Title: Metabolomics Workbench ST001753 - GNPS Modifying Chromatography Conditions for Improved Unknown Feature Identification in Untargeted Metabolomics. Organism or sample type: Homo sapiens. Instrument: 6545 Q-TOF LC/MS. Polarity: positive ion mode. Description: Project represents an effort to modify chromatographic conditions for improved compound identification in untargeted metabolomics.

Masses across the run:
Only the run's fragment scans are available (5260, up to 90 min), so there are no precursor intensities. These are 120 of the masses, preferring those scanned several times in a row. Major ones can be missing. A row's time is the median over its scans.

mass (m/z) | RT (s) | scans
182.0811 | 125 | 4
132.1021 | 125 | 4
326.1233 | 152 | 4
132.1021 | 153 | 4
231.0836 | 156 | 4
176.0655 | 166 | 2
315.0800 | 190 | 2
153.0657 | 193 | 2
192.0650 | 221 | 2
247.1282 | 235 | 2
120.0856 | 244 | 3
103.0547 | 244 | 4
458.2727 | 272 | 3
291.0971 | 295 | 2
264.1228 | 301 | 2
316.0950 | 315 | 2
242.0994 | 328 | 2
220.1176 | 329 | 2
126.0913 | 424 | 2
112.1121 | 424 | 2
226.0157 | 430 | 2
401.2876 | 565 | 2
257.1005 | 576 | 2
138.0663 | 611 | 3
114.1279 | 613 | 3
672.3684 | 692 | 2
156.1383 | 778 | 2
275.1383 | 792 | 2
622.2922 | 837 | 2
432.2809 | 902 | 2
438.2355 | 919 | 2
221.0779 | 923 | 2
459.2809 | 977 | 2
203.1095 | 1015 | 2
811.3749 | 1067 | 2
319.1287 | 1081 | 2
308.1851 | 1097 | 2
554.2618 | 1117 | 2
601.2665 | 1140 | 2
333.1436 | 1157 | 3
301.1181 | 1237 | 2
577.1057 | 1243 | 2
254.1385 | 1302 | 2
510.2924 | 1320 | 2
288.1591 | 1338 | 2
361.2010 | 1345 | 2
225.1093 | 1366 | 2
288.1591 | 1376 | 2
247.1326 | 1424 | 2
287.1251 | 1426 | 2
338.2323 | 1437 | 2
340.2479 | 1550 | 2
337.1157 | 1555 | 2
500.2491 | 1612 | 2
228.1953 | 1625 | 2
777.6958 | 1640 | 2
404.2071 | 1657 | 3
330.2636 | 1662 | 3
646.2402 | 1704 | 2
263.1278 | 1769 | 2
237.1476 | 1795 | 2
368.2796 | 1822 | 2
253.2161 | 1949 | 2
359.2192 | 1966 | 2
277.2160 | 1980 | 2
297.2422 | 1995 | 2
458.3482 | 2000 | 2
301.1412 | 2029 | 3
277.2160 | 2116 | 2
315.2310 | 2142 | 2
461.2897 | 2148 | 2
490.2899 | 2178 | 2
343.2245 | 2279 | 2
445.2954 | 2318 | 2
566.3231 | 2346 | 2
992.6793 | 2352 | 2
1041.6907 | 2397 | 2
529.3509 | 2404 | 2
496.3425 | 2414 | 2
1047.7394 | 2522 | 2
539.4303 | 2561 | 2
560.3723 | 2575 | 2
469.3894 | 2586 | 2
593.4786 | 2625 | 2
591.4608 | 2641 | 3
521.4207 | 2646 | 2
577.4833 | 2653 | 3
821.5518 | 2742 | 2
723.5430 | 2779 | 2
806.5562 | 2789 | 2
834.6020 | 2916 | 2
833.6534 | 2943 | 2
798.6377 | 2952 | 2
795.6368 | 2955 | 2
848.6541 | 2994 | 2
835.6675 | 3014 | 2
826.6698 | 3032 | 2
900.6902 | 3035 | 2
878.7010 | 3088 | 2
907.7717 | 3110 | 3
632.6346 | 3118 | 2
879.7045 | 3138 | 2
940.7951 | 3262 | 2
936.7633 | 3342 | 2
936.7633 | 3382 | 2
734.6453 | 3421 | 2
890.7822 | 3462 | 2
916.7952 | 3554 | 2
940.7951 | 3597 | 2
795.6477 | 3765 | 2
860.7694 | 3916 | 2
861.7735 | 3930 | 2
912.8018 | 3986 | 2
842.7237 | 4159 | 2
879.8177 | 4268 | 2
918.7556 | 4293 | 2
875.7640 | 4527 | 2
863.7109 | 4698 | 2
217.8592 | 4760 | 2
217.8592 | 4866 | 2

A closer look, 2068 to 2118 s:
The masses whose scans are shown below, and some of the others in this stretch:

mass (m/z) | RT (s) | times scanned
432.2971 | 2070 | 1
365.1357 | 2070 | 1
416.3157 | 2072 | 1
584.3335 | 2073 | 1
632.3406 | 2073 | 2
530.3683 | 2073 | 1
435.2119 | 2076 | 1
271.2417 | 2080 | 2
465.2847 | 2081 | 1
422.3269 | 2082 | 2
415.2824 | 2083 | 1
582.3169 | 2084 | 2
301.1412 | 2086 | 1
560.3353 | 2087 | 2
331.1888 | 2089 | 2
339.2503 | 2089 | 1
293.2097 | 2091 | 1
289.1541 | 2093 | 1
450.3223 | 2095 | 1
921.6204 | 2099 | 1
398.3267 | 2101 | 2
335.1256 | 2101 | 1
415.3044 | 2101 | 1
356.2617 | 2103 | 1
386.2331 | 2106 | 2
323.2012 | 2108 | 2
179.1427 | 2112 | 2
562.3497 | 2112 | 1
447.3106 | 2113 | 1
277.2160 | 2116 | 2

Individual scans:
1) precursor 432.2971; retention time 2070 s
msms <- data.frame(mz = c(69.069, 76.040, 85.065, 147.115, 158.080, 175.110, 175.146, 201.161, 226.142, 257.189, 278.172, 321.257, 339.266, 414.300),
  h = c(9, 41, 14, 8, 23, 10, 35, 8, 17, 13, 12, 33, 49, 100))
By mass alone: 85.065 C5H9O+, 76.040 C2H6NO2+, 69.069 C5H9+. Formula: undetermined. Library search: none.

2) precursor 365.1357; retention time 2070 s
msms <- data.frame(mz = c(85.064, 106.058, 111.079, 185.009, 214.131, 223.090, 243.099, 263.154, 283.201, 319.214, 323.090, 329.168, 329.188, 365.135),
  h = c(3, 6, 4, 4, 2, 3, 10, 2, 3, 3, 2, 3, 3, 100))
Tentative composition C20H22NaO5+.

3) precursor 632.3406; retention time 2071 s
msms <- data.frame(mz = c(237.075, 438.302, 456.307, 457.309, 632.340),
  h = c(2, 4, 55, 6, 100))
[M+Na]+ of C32H51NO10; a weak lead is CC(CCC(=O)NCC(=O)O)C1CCC2C3CCC4CC(OC5OC(C(=O)O)C(O)C(O)C5O)CCC4(C)C3CCC12C or something close to it. (p = 0.51). Likely class: Steroids and steroid derivatives.
Chance of each structure for C32H51NO10 [M+Na]+:
40% CC(CCC(=O)NCC(=O)O)C1CCC2C3CCC4CC(OC5OC(C(=O)O)C(O)C(O)C5O)CCC4(C)C3CCC12C
60% not listed
Fragment ions:
m/z 237.075 C12H13O5+
m/z 456.307 C26H43NNaO4+
m/z 632.340 C32H51NNaO10+ (precursor)

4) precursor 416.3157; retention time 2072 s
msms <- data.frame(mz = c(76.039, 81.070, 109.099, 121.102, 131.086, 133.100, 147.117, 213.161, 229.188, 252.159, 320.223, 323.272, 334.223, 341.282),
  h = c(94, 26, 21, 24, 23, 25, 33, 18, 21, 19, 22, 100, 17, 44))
Neutral losses: C2H5NO2 to 341.282. Candidate ion formulas, none certain: C26H42NO3+ 0.81. Under C26H42NO3+: assigned product ions: 341.282 C24H37O+, 323.272 C24H35+, 320.223 C19H30NO3+, 252.159 C14H22NO3+, 147.117 C11H15+, 133.100 C10H13+, 131.086 C10H11+, 121.102 C9H13+, 81.070 C6H9+, 76.039 C2H6NO2+. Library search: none. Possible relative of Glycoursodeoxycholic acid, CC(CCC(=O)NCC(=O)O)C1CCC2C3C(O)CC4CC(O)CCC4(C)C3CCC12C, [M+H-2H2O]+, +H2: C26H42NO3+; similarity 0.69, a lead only.

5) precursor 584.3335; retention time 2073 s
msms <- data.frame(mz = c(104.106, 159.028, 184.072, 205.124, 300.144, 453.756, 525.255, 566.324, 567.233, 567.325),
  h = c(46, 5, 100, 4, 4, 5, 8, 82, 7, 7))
C30H51NO8P+; most likely C30H50NO8P as [M+H]+. No structure assigned. (p = 0.89). Likely class: Glycerophospholipids.
Fragment ions:
m/z 104.106 C5H14NO+
m/z 159.028 C6H7O5+
m/z 566.324 C30H49NO7P+ (H2O lost)

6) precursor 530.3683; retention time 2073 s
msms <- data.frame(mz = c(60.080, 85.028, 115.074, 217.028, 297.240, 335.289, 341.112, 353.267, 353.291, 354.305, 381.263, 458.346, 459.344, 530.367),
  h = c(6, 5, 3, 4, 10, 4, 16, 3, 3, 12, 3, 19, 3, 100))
By mass alone: 85.028 C4H5O2+, 60.080 C3H10N+. Often a marker: 85.028 (the acylcarnitine marker); isomers are possible. Formula: undetermined. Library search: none.

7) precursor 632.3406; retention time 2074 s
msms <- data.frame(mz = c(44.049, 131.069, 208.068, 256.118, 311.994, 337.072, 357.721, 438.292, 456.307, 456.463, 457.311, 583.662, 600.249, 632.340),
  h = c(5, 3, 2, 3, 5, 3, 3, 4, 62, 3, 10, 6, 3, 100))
Tentative composition C32H51NNaO10+. (p = 0.56).
Fragment ions:
m/z 44.049 C2H6N+
m/z 131.069 C6H11O3+
m/z 256.118 C12H18NO5+
m/z 456.307 C26H43NNaO4+
m/z 632.340 C32H51NNaO10+ (precursor)

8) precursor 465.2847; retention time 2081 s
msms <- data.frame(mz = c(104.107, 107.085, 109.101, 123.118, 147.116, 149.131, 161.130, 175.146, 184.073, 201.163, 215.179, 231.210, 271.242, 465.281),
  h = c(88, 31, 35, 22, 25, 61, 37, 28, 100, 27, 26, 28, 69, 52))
By mass alone: 147.116 C11H15+, 109.101 C8H13+, 107.085 C8H11+, 104.107 C5H14NO+. Often a marker: 104.107 (choline); isomers are possible. Formula: undetermined. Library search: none.

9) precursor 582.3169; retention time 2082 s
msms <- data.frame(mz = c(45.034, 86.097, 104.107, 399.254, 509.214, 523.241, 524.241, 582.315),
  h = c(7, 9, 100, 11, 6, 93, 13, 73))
A weak lead: PC 20:3, C28H50NO8P, [M+Na]+. (p = 0.56).
Fragment ions:
m/z 45.034 C2H5O+
m/z 104.107 C5H14NO+
m/z 399.254 C25H35O4+
m/z 523.241 C25H41NaO8P+ (C3H9N lost)
m/z 582.315 C28H50NNaO8P+ (precursor)

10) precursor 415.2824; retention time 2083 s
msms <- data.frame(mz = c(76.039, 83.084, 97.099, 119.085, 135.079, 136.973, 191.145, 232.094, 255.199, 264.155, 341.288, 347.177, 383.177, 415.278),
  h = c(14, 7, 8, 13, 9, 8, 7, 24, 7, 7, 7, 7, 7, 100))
By mass alone: 119.085 C9H11+, 76.039 C2H6NO2+. Formula: undetermined. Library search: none.

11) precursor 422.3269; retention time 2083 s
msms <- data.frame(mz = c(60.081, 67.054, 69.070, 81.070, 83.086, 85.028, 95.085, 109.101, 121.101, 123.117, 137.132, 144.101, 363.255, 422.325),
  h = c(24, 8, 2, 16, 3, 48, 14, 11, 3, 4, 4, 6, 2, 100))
Level 3: CAR 18:3 | C25H43NO4 | [M+H]+.
Fragment ions:
m/z 60.081 C3H10N+
m/z 67.054 C5H7+
m/z 69.070 C5H9+
m/z 81.070 C6H9+
m/z 83.086 C6H11+
m/z 85.028 C4H5O2+
m/z 95.085 C7H11+
m/z 109.101 C8H13+
m/z 121.101 C9H13+
m/z 123.117 C9H15+
m/z 137.132 C10H17+
m/z 144.101 C7H14NO2+
m/z 422.325 C25H44NO4+ (precursor)

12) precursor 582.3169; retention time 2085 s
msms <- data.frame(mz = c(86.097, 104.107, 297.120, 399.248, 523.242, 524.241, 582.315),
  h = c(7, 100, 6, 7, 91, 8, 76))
A weak lead: PC 20:3, C28H50NO8P, [M+Na]+. (p = 0.56).
Fragment ions:
m/z 86.097 C5H12N+
m/z 104.107 C5H14NO+
m/z 523.242 C25H41NaO8P+ (C3H9N lost)
m/z 582.315 C28H50NNaO8P+ (precursor)

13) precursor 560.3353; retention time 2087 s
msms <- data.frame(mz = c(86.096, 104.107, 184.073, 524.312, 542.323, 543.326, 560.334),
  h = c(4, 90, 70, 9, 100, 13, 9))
Appears at about the same time as scan 9, and the two masses fit one molecule, C28H50NO8P, as [M+Na]+ there and [M+H]+ here. Probably LPC 20:4;O, C28H50NO8P, as [M+H]+. (p = 0.80).
Fragment ions:
m/z 86.096 C5H12N+
m/z 104.107 C5H14NO+
m/z 184.073 C5H15NO4P+
m/z 524.312 C28H47NO6P+ (2 H2O lost)
m/z 542.323 C28H49NO7P+ (H2O lost)
m/z 560.334 C28H51NO8P+ (precursor)

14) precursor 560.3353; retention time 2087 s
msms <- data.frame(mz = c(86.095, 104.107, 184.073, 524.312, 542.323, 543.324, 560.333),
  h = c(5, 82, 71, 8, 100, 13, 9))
Elutes with scan 9, and together they fit one molecule, C28H50NO8P, as [M+Na]+ there and [M+H]+ here. Probably LPC 20:4;O, C28H50NO8P, as [M+H]+. (p = 0.80).
Fragment ions:
m/z 86.095 C5H12N+
m/z 104.107 C5H14NO+
m/z 184.073 C5H15NO4P+
m/z 524.312 C28H47NO6P+ (2 H2O lost)
m/z 542.323 C28H49NO7P+ (H2O lost)
m/z 560.333 C28H51NO8P+ (precursor)

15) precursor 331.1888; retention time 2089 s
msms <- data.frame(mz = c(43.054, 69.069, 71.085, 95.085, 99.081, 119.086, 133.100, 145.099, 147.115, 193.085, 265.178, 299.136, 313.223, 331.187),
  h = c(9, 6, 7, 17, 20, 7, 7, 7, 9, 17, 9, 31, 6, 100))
By mass alone: 133.100 C10H13+, 119.086 C9H11+, 99.081 C6H11O+, 95.085 C7H11+, 71.085 C5H11+, 43.054 C3H7+. Formula: undetermined. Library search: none.

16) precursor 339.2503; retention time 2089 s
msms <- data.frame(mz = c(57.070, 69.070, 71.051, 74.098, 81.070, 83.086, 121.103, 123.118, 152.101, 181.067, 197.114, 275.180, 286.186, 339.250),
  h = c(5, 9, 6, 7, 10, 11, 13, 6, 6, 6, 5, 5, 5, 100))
By mass alone: 81.070 C6H9+, 69.070 C5H9+, 57.070 C4H9+. Formula: undetermined. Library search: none.

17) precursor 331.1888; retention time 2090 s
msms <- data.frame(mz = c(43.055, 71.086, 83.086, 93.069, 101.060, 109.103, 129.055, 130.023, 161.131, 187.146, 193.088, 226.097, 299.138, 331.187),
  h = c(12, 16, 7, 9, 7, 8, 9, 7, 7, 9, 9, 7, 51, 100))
By mass alone: 129.055 C6H9O3+, 83.086 C6H11+, 71.086 C5H11+, 43.055 C3H7+. Formula: undetermined. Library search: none.

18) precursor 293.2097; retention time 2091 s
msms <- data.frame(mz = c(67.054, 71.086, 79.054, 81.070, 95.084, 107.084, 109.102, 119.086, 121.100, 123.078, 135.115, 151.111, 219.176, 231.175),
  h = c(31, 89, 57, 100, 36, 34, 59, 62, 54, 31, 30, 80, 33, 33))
Candidate ion formulas, none certain: C18H29O3+ 0.76. Under C18H29O3+: assigned product ions: 231.175 C16H23O+, 151.111 C10H15O+, 119.086 C9H11+, 81.070 C6H9+, 79.054 C6H7+, 71.086 C5H11+, 67.054 C5H7+. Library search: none.

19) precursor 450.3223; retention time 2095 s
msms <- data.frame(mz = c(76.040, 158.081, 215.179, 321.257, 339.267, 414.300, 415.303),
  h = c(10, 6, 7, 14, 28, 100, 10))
Glycoursodeoxycholic acid, CC(CCC(=O)NCC(=O)O)C1CCC2C3C(O)CC4CC(O)CCC4(C)C3CCC12C or a close isomer (C26H43NO5, [M+H]+). (p = 0.98). Likely class: Steroids and steroid derivatives.
Fragment ions:
m/z 76.040 C2H6NO2+
m/z 158.081 C7H12NO3+
m/z 215.179 C16H23+
m/z 321.257 C24H33+
m/z 339.267 C24H35O+
m/z 414.300 C26H40NO3+ (2 H2O lost)

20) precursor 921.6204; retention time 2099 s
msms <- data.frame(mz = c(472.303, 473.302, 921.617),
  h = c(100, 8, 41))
Elutes with scan 19, and together they fit one molecule, C26H43NO5, as [M+H]+ there and [2M+Na]+ here. [2M+Na]+ of C26H43NO5; probably Glycoursodeoxycholic acid, CC(CCC(=O)NCC(=O)O)C1CCC2C3C(O)CC4CC(O)CCC4(C)C3CCC12C or a near isomer. (p = 0.83) Likely class: Steroids and steroid derivatives. Another ion of the same compound would help confirm this.

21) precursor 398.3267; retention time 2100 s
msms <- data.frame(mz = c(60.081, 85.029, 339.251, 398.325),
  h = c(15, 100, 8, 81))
Lipid: CAR 16:1 (C23H43NO4, [M+H]+). Double-bond position and branching are not determined.
Fragment ions:
m/z 60.081 C3H10N+
m/z 85.029 C4H5O2+
m/z 339.251 C20H35O4+ (C3H9N lost)
m/z 398.325 C23H44NO4+ (precursor)

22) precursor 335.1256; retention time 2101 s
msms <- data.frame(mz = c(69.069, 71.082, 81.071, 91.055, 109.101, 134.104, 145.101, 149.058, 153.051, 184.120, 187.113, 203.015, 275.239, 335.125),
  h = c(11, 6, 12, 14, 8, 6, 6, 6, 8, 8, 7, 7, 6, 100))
Tentative composition C19H20NaO4+.

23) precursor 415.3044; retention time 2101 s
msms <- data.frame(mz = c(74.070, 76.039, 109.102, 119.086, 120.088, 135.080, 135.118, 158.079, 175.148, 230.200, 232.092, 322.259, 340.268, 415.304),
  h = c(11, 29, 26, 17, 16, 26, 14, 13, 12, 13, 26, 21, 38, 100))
Composition C26H40NO3+; not identified further. What was isolated is the M+1 isotope of that ion.

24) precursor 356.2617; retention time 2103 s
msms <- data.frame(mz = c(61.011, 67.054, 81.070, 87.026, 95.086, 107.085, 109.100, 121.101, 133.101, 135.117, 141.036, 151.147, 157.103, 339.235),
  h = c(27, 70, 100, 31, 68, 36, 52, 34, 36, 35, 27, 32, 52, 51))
Formula only (level 4): C20H37NO2S, [M+H]+.
Fragment ions:
m/z 61.011 C2H5S+
m/z 67.054 C5H7+
m/z 81.070 C6H9+
m/z 87.026 C4H7S+
m/z 95.086 C7H11+
m/z 107.085 C8H11+
m/z 109.100 C8H13+
m/z 121.101 C9H13+
m/z 133.101 C10H13+
m/z 135.117 C10H15+
m/z 141.036 C7H9OS+
m/z 151.147 C11H19+
m/z 339.235 C20H35O2S+ (NH3 lost)

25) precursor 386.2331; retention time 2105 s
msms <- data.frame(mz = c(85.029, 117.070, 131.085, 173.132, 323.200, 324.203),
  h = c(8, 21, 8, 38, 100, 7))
[M+NH4]+ of C23H28O4; best candidate, uncertain: CC(C(=O)O)c1ccc(CCCCCc2ccc(C(C)C(=O)O)cc2)cc1. (p = 0.54).
Chance of each structure for C23H28O4 [M+NH4]+:
54% CC(C(=O)O)c1ccc(CCCCCc2ccc(C(C)C(=O)O)cc2)cc1
9% 2-[4-[7-[4-(carboxymethyl)phenyl]heptyl]phenyl]acetic acid, O=C(O)Cc1ccc(CCCCCCCc2ccc(CC(=O)O)cc2)cc1
5% CC(C(=O)O)c1ccc(CC(C)(C)Cc2ccc(C(C)C(=O)O)cc2)cc1
32% not listed
Fragment ions:
m/z 85.029 C4H5O2+
m/z 117.070 C9H9+
m/z 131.085 C10H11+
m/z 173.132 C13H17+
m/z 323.200 C22H27O2+ (CH5NO2 lost)

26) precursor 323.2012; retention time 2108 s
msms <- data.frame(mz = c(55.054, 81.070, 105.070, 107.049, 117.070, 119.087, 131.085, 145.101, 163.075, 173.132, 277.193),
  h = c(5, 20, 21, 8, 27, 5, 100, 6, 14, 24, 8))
Composition C22H27O2+; not identified further. (p = 0.99).
Fragment ions:
m/z 55.054 C4H7+
m/z 81.070 C6H9+
m/z 105.070 C8H9+
m/z 107.049 C7H7O+
m/z 117.070 C9H9+
m/z 131.085 C10H11+
m/z 145.101 C11H13+
m/z 163.075 C10H11O2+
m/z 173.132 C13H17+
m/z 277.193 C21H25+ (CH2O2 lost)

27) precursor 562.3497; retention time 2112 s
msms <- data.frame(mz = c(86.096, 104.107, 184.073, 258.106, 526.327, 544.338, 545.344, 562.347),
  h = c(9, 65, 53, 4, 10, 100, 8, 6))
Probably PC 20:2, C28H52NO8P, as [M+H]+. (p = 0.77).
Fragment ions:
m/z 86.096 C5H12N+
m/z 104.107 C5H14NO+
m/z 184.073 C5H15NO4P+
m/z 526.327 C28H49NO6P+ (2 H2O lost)
m/z 544.338 C28H51NO7P+ (H2O lost)
m/z 562.347 C28H53NO8P+ (precursor)

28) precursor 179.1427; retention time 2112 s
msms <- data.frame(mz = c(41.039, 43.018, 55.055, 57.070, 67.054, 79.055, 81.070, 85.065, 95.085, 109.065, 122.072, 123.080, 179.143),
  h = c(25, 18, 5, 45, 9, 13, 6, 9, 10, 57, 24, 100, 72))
Composition C12H19O+; not identified further. (p = 1.00).
Fragment ions:
m/z 41.039 C3H5+
m/z 43.018 C2H3O+
m/z 55.055 C4H7+
m/z 57.070 C4H9+
m/z 67.054 C5H7+
m/z 79.055 C6H7+
m/z 81.070 C6H9+ (C6H10O lost)
m/z 85.065 C5H9O+ (C7H10 lost)
m/z 95.085 C7H11+ (C5H8O lost)
m/z 109.065 C7H9O+ (C5H10 lost)
m/z 122.072 C8H10O+•
m/z 123.080 C8H11O+ (C4H8 lost)
m/z 179.143 C12H19O+ (precursor)

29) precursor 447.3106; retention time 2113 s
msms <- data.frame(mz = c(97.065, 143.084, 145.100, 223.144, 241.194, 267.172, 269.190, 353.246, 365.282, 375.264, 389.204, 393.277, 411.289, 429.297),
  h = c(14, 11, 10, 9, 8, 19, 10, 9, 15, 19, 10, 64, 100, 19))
C27H43O5+; most likely C27H42O5 as [M+H]+. No structure assigned. (p = 0.80). Likely class: Steroids and steroid derivatives.
Chance of each structure for C27H42O5 [M+H]+:
35% 7alpha,12alpha-dihydroxy-3-oxocholest-4-en-27-oic acid, CC(CCCC(C)C1CCC2C3C(O)CC4=CC(=O)CCC4(C)C3CC(O)C12C)C(=O)O
7% CC(CCC(O)C(C)C(=O)O)C1CCC2C3C(O)CC4=CC(=O)CCC4(C)C3CCC12C
58% not listed
Fragment ions:
m/z 97.065 C6H9O+
m/z 145.100 C11H13+
m/z 241.194 C18H25+
m/z 269.190 C19H25O+
m/z 353.246 C24H33O2+
m/z 365.282 C26H37O+
m/z 393.277 C27H37O2+ (3 H2O lost)
m/z 411.289 C27H39O3+ (2 H2O lost)
m/z 429.297 C27H41O4+ (H2O lost)

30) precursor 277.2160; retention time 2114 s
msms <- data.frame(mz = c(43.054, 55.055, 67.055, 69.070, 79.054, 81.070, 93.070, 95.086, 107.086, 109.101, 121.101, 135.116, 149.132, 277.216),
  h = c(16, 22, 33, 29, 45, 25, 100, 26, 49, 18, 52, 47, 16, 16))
Composition C18H29O2+; not identified further. (p = 1.00).
Fragment ions:
m/z 43.054 C3H7+
m/z 55.055 C4H7+
m/z 67.055 C5H7+
m/z 69.070 C5H9+
m/z 79.054 C6H7+
m/z 81.070 C6H9+
m/z 93.070 C7H9+
m/z 95.086 C7H11+
m/z 107.086 C8H11+
m/z 109.101 C8H13+
m/z 121.101 C9H13+
m/z 135.116 C10H15+
m/z 149.132 C11H17+
m/z 277.216 C18H29O2+ (precursor)

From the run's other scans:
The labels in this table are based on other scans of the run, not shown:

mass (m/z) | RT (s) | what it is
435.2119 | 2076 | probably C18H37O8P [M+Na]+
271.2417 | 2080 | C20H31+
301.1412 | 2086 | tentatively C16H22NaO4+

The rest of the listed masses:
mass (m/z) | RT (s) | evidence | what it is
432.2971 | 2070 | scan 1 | not assigned
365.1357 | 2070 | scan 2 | tentatively C20H22NaO5+
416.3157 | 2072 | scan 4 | not assigned
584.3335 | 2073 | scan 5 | probably C30H50NO8P [M+H]+
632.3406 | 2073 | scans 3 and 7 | tentatively CC(CCC(=O)NCC(=O)O)C1CCC2C3CCC4CC(OC5OC(C(=O)O)C(O)C(O)C5O)CCC4(C)C3CCC12C or an isomer, C32H51NO10 [M+Na]+
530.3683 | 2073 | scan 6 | not assigned
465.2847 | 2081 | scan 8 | not assigned
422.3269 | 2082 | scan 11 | CAR 18:3, C25H43NO4 [M+H]+
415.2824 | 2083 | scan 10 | not assigned
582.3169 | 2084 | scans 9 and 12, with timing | probably [M+Na]+ of the molecule that gives 560.3353 (likely LPC 20:4;O)
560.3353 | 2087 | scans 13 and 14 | likely LPC 20:4;O, C28H50NO8P [M+H]+
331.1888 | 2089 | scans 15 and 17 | not assigned
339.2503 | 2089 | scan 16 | not assigned
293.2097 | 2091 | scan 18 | not assigned
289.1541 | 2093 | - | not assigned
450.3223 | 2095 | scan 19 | Glycoursodeoxycholic acid or an isomer, C26H43NO5 [M+H]+
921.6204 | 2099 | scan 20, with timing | probably [2M+Na]+ of the molecule that gives 450.3223 (Glycoursodeoxycholic acid or an isomer)
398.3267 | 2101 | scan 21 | CAR 16:1, C23H43NO4 [M+H]+
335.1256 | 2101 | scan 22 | tentatively C19H20NaO4+
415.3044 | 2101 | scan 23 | perhaps an isotope peak of C26H40NO3+
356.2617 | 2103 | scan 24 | probably C20H37NO2S [M+H]+
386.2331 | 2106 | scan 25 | tentatively CC(C(=O)O)c1ccc(CCCCCc2ccc(C(C)C(=O)O)cc2)cc1, C23H28O4 [M+NH4]+
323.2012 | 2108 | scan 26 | C22H27O2+
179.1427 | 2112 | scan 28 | C12H19O+
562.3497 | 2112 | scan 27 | likely PC 20:2, C28H52NO8P [M+H]+
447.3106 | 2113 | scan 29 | probably C27H42O5 [M+H]+
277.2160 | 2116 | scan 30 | C18H29O2+

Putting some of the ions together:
- At 2087 s, 2 masses probably come from one molecule, likely LPC 20:4;O (C28H50NO8P): 560.3353 [M+H]+ and 582.3169 [M+Na]+.
- At 2095 s, 2 masses probably come from one molecule, Glycoursodeoxycholic acid or an isomer (C26H43NO5): 450.3223 [M+H]+ and 921.6204 [2M+Na]+.